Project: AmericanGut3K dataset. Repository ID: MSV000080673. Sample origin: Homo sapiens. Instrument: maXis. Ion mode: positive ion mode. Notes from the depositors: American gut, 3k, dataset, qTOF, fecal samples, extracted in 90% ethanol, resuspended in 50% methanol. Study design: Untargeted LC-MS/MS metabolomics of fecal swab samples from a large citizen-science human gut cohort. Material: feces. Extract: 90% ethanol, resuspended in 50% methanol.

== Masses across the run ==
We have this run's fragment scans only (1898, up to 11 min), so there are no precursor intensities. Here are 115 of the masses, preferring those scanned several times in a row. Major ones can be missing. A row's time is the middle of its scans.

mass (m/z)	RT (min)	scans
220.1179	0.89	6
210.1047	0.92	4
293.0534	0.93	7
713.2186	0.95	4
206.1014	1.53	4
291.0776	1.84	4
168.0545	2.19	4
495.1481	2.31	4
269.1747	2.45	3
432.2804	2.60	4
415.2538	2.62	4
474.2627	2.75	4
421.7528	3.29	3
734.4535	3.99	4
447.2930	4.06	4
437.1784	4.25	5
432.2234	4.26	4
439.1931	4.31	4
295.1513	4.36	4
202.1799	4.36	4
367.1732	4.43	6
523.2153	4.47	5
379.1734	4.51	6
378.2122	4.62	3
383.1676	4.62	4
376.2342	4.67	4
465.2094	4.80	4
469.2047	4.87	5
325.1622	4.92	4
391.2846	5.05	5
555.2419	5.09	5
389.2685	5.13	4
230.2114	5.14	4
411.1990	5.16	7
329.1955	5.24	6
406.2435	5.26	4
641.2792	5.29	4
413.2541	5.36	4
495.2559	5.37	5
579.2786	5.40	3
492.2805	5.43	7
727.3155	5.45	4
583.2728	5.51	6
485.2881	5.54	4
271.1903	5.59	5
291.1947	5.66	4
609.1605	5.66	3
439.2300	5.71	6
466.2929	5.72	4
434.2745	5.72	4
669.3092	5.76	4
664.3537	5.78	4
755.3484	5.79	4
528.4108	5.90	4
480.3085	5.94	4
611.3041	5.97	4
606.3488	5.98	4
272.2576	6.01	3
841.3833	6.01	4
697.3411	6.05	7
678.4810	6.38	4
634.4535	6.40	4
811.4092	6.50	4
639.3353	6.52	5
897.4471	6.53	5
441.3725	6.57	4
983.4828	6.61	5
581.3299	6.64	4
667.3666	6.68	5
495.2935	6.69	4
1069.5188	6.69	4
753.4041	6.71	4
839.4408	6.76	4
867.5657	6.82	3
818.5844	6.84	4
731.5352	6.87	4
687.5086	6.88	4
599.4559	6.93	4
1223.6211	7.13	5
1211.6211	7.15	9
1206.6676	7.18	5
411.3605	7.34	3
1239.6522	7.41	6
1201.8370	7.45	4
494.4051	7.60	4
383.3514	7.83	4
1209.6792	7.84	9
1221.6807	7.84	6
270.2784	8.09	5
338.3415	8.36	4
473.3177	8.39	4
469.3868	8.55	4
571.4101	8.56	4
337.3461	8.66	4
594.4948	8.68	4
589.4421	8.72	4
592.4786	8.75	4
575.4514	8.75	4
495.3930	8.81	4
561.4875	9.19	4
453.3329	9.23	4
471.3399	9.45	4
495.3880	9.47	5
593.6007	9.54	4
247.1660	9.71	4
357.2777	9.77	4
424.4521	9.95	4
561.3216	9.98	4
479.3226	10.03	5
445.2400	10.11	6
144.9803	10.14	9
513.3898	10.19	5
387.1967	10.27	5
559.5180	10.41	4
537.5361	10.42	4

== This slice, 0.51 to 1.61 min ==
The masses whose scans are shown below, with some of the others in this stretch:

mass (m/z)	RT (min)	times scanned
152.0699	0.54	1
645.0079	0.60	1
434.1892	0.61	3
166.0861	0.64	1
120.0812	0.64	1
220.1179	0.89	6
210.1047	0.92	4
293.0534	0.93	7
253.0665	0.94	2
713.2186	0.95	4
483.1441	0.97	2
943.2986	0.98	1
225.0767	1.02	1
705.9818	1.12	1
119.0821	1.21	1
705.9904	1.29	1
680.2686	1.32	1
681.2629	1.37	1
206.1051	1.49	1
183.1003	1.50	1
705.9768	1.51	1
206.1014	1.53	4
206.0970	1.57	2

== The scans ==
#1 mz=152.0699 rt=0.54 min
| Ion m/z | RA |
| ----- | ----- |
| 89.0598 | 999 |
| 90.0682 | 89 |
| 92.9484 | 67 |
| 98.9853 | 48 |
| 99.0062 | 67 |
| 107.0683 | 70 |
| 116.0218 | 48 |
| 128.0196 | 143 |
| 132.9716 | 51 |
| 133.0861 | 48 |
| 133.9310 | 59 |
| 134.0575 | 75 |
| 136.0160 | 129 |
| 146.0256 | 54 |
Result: Ion formula probably C8H10NO2+.

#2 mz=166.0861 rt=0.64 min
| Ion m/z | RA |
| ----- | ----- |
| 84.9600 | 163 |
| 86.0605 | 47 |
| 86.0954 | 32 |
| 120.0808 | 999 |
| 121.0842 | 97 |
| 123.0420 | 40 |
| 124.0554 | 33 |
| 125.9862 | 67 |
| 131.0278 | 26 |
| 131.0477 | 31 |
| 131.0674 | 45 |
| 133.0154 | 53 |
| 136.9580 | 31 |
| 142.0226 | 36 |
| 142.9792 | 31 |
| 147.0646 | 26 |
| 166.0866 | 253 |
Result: [M+H]+ of C9H11NO2, probably Phenylalanine, NC(Cc1ccccc1)C(=O)O. Likely class: Carboxylic acids and derivatives. This scan alone may not settle the call.
Fragment ions: 166.0866: C9H12NO2+ precursor; 120.0808: C8H10N+ phenylalanine immonium; 86.0605: C4H8NO+ (C5H4O lost)
Candidates for C9H11NO2 [M+H]+, with the chance of each: 0.81 Phenylalanine, NC(Cc1ccccc1)C(=O)O; 0.19 something else

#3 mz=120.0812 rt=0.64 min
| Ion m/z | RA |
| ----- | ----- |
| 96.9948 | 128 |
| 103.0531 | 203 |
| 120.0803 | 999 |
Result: Ion formula probably C8H10N+.
Fragment ions: 120.0803: C8H10N+ precursor; 103.0531: C8H7+ (NH3 lost)

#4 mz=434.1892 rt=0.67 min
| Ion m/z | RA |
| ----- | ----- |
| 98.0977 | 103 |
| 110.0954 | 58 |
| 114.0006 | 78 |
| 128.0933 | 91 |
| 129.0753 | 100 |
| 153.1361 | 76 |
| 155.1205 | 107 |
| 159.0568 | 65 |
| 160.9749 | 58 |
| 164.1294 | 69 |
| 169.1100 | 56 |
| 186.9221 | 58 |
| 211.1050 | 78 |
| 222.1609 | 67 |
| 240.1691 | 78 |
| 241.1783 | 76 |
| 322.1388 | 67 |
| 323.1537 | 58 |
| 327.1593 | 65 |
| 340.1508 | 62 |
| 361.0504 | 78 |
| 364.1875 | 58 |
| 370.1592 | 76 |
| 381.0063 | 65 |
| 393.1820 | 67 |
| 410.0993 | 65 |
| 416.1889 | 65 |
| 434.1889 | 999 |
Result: Ion formula probably C25H28N3O2S+.

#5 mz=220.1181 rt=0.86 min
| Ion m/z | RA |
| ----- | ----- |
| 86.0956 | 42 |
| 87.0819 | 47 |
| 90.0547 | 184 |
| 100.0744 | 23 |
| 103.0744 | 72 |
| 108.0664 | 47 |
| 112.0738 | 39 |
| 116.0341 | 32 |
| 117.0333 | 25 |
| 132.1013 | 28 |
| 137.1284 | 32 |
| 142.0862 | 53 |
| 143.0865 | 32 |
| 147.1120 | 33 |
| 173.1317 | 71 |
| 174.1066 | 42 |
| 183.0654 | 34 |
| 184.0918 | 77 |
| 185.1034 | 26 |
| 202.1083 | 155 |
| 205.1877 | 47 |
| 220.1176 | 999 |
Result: Ion C9H18NO5+, likely [M+H]+ of C9H17NO5; structure open.

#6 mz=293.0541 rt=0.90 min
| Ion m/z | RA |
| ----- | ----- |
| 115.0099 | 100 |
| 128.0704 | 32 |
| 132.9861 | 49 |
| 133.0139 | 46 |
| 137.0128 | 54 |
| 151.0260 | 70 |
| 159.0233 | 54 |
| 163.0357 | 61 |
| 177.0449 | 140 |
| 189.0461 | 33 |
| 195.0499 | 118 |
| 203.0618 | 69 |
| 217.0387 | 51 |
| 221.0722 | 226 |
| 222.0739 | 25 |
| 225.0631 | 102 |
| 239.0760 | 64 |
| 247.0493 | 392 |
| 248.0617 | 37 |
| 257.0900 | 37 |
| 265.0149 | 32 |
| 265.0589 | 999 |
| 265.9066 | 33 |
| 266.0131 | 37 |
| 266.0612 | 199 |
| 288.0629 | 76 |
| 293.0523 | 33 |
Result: Reads as metal adduct ion.

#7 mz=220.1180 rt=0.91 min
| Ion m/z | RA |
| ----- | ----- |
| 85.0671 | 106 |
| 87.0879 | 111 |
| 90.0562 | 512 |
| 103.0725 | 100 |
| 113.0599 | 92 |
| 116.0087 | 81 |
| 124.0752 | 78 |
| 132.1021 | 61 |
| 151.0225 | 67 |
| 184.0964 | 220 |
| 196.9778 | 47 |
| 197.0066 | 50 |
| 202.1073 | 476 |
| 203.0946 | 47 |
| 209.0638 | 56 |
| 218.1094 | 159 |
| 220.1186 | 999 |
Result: Composition C9H18NO5+; not identified further. This scan alone may not settle the call.

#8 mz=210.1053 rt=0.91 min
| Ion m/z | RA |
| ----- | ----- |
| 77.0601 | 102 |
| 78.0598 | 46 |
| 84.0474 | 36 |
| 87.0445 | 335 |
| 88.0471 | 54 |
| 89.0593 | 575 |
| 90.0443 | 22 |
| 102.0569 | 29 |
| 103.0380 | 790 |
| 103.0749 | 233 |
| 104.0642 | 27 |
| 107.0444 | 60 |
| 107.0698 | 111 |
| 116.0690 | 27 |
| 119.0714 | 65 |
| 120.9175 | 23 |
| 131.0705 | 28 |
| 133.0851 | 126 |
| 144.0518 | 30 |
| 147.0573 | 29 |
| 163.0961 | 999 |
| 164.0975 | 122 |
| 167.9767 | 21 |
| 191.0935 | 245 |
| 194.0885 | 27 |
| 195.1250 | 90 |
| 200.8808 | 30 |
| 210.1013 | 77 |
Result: No confident formula. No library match.

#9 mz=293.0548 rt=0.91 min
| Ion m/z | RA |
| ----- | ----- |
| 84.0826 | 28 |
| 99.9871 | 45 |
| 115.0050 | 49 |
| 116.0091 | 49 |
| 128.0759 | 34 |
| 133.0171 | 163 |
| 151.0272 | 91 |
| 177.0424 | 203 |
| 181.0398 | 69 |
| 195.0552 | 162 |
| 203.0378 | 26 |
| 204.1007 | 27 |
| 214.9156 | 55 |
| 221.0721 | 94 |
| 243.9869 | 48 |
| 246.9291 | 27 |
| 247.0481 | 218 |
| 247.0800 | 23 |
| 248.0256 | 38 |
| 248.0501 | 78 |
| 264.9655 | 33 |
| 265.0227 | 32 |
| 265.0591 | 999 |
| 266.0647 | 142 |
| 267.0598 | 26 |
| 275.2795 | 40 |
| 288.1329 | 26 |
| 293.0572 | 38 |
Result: Ion formula probably C16H9N2O4+. This scan alone may not settle the call.
Fragment ions: 293.0572: C16H9N2O4+ precursor; 265.0591: C15H9N2O3+ (CO lost); 195.0552: C12H7N2O+ (C4H2O3 lost)

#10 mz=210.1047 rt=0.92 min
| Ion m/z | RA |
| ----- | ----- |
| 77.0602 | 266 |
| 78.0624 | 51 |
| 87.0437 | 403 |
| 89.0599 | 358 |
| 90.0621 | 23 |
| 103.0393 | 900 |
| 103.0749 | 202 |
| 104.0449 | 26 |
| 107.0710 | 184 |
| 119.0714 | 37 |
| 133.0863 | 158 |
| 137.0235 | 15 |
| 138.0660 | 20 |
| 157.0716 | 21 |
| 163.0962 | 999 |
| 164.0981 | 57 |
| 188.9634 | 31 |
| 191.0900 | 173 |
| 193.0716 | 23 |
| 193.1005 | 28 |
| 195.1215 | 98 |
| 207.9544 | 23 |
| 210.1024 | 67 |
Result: No confident formula. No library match.

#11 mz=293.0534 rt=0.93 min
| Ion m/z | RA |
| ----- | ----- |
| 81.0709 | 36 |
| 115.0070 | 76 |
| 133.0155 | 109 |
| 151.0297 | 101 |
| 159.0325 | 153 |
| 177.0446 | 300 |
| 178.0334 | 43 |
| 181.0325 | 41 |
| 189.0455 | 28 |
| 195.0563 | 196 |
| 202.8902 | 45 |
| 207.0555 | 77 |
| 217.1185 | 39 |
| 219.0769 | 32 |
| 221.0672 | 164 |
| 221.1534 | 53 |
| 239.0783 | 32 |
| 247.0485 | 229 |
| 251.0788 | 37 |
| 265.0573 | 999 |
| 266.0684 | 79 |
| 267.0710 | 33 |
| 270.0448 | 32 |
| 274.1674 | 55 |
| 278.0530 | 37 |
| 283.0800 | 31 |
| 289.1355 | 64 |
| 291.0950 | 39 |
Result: Reads as metal adduct ion.

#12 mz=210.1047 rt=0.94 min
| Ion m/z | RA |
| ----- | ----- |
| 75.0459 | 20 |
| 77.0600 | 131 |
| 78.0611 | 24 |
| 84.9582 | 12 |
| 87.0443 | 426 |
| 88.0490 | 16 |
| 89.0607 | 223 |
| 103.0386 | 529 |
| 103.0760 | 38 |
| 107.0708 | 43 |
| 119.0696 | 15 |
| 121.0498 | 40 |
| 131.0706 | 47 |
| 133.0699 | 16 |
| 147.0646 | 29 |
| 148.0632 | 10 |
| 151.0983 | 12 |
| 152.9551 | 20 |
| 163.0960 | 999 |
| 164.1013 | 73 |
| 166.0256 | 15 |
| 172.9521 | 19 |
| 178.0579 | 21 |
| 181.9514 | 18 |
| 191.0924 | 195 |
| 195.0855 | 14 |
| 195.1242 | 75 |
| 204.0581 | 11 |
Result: No confident formula. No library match.

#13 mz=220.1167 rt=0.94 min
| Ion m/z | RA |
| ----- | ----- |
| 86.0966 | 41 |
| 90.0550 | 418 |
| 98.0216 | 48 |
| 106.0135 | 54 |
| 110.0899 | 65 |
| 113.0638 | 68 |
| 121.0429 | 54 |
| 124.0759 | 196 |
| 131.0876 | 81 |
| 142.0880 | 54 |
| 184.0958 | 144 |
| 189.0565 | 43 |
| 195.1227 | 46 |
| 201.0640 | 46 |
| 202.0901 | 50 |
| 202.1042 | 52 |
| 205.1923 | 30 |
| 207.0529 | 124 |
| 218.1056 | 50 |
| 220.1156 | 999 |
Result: Precursor loses 2 H2O to 184.0958. Tentative formulas, best first: C9H18NO5+ 0.57. The first would be C9H17NO5 as [M+H]+. Under C9H18NO5+: assigned ions: 184.0958 C9H14NO3+, 124.0759 C7H10NO+, 106.0135 C2H4NO4+, 90.0550 C3H8NO2+, 86.0966 C5H12N+. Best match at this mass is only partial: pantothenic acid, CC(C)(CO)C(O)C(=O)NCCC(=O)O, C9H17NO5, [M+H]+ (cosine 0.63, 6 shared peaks).

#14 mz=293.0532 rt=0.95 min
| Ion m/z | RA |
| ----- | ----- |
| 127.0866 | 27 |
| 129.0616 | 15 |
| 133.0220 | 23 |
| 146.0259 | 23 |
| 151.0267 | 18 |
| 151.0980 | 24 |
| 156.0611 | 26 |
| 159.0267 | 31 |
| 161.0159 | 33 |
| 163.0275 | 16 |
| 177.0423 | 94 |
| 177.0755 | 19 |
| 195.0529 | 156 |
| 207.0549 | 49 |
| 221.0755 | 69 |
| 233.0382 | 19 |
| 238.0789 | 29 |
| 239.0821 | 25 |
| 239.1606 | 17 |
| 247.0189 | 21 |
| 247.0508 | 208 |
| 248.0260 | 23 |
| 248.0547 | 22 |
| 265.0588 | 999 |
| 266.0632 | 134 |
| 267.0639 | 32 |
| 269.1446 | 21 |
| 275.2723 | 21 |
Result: Reads as metal adduct ion.

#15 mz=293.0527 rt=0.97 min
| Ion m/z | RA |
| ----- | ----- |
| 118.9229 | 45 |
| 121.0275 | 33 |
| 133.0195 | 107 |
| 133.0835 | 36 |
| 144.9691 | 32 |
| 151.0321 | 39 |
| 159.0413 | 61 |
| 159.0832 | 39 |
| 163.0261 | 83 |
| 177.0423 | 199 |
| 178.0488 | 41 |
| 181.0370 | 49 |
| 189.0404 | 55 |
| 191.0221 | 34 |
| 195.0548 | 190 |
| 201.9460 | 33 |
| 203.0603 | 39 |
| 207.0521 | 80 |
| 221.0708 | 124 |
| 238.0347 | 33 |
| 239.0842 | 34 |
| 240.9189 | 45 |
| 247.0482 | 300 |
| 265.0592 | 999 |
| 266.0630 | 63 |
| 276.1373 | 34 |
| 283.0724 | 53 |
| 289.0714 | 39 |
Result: Reads as metal adduct ion.

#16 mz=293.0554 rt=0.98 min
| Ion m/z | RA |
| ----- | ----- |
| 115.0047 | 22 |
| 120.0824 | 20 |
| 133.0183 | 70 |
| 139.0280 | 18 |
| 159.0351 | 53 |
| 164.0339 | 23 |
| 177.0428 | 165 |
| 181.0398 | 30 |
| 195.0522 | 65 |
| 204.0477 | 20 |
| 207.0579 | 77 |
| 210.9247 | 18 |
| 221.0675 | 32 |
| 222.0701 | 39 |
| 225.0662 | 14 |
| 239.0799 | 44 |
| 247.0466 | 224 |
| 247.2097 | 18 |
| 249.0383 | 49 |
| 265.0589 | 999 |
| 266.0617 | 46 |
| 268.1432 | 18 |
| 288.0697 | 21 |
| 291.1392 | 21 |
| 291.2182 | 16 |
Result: Reads as metal adduct ion.

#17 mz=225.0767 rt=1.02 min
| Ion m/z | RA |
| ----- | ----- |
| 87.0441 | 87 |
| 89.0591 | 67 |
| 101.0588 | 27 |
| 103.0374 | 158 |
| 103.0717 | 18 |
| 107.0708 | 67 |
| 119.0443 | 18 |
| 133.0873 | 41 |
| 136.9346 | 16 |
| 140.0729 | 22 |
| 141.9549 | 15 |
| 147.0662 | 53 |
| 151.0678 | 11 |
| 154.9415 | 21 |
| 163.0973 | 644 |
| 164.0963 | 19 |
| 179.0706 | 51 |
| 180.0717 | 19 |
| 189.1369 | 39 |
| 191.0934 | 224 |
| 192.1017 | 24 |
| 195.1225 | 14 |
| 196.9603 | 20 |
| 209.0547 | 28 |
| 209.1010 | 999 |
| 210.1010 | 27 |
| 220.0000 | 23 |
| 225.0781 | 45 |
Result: Low-mass fragments fit 89.0591 C4H9O2+, 87.0441 C4H7O2+. No confident formula. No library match.

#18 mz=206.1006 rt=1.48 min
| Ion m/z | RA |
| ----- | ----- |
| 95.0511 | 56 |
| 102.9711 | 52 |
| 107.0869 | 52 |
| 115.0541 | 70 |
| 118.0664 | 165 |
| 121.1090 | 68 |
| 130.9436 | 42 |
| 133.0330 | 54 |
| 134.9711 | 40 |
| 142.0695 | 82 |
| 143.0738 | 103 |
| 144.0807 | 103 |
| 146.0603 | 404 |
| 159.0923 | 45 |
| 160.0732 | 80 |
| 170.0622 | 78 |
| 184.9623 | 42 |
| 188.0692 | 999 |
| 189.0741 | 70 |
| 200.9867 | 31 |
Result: Low-mass fragments fit 144.0807 C10H10N+, 115.0541 C9H7+. No confident formula. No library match.

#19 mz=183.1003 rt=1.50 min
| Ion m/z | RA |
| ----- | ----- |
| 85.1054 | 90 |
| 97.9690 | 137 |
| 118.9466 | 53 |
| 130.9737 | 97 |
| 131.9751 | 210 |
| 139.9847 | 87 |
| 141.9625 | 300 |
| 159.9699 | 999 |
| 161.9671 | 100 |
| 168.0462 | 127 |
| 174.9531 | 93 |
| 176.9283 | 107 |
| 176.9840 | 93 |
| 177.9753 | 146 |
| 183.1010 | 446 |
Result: Reads as inorganic or metal-containing ion.

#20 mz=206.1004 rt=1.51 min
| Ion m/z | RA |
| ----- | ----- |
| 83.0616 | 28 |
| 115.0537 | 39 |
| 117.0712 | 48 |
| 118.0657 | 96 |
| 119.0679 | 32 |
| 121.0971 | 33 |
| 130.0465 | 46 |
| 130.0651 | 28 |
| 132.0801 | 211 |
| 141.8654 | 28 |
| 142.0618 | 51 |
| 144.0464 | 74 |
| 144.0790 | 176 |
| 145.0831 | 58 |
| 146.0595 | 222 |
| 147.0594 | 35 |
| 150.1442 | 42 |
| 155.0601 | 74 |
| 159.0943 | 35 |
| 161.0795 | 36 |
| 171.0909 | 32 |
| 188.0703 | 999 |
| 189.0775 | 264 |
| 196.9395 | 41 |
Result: Low-mass fragments fit 132.0801 C9H10N+, 118.0657 C8H8N+. No confident formula. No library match.

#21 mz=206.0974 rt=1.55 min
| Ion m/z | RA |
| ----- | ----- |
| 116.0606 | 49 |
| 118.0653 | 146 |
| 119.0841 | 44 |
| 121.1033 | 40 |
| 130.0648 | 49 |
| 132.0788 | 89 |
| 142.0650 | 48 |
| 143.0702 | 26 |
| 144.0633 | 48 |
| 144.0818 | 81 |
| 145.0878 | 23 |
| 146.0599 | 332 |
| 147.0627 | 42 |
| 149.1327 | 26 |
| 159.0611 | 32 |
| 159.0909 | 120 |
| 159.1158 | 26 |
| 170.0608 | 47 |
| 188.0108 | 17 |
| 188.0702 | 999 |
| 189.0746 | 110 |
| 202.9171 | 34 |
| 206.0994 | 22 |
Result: No confident formula. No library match.

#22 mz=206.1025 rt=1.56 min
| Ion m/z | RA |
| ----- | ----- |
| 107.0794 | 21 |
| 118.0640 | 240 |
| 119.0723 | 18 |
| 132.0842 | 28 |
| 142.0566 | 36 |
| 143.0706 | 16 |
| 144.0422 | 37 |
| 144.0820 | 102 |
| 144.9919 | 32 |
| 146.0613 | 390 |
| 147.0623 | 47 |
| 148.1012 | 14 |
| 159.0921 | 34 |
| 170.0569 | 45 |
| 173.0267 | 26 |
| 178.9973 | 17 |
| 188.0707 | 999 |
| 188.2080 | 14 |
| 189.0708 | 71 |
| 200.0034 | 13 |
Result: Ion formula probably C8H16NO5+. Another ion of the same compound would help confirm this. Some main peaks are unassigned, so the spectrum may be mixed.

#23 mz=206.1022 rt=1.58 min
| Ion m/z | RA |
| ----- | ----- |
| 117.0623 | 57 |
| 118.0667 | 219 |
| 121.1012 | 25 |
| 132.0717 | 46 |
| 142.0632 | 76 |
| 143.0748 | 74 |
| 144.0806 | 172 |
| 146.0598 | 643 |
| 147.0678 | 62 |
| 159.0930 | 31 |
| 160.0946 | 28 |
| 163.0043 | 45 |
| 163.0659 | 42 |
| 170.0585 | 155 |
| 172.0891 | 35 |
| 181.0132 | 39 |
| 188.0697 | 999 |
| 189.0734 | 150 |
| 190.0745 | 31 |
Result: Ion formula probably C8H16NO5+. Another ion of the same compound would help confirm this.

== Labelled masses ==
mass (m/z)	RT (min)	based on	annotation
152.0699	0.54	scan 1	tentatively C8H10NO2+
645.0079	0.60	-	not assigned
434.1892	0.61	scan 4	tentatively C25H28N3O2S+
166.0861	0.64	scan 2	likely Phenylalanine, C9H11NO2 [M+H]+
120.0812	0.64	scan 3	tentatively C8H10N+
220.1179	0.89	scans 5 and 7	probably C9H17NO5 [M+H]+
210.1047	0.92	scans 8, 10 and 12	not assigned
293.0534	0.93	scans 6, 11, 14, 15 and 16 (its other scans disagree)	probably a metal adduct ion
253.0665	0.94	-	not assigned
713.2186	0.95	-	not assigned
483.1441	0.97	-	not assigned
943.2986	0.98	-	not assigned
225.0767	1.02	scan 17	not assigned
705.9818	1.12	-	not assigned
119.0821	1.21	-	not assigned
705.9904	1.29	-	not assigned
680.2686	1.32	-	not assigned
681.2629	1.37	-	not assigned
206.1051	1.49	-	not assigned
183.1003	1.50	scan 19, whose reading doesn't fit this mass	not assigned
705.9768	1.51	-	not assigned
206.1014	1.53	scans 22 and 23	tentatively C8H16NO5+ (the spectrum may be mixed)
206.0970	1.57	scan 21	not assigned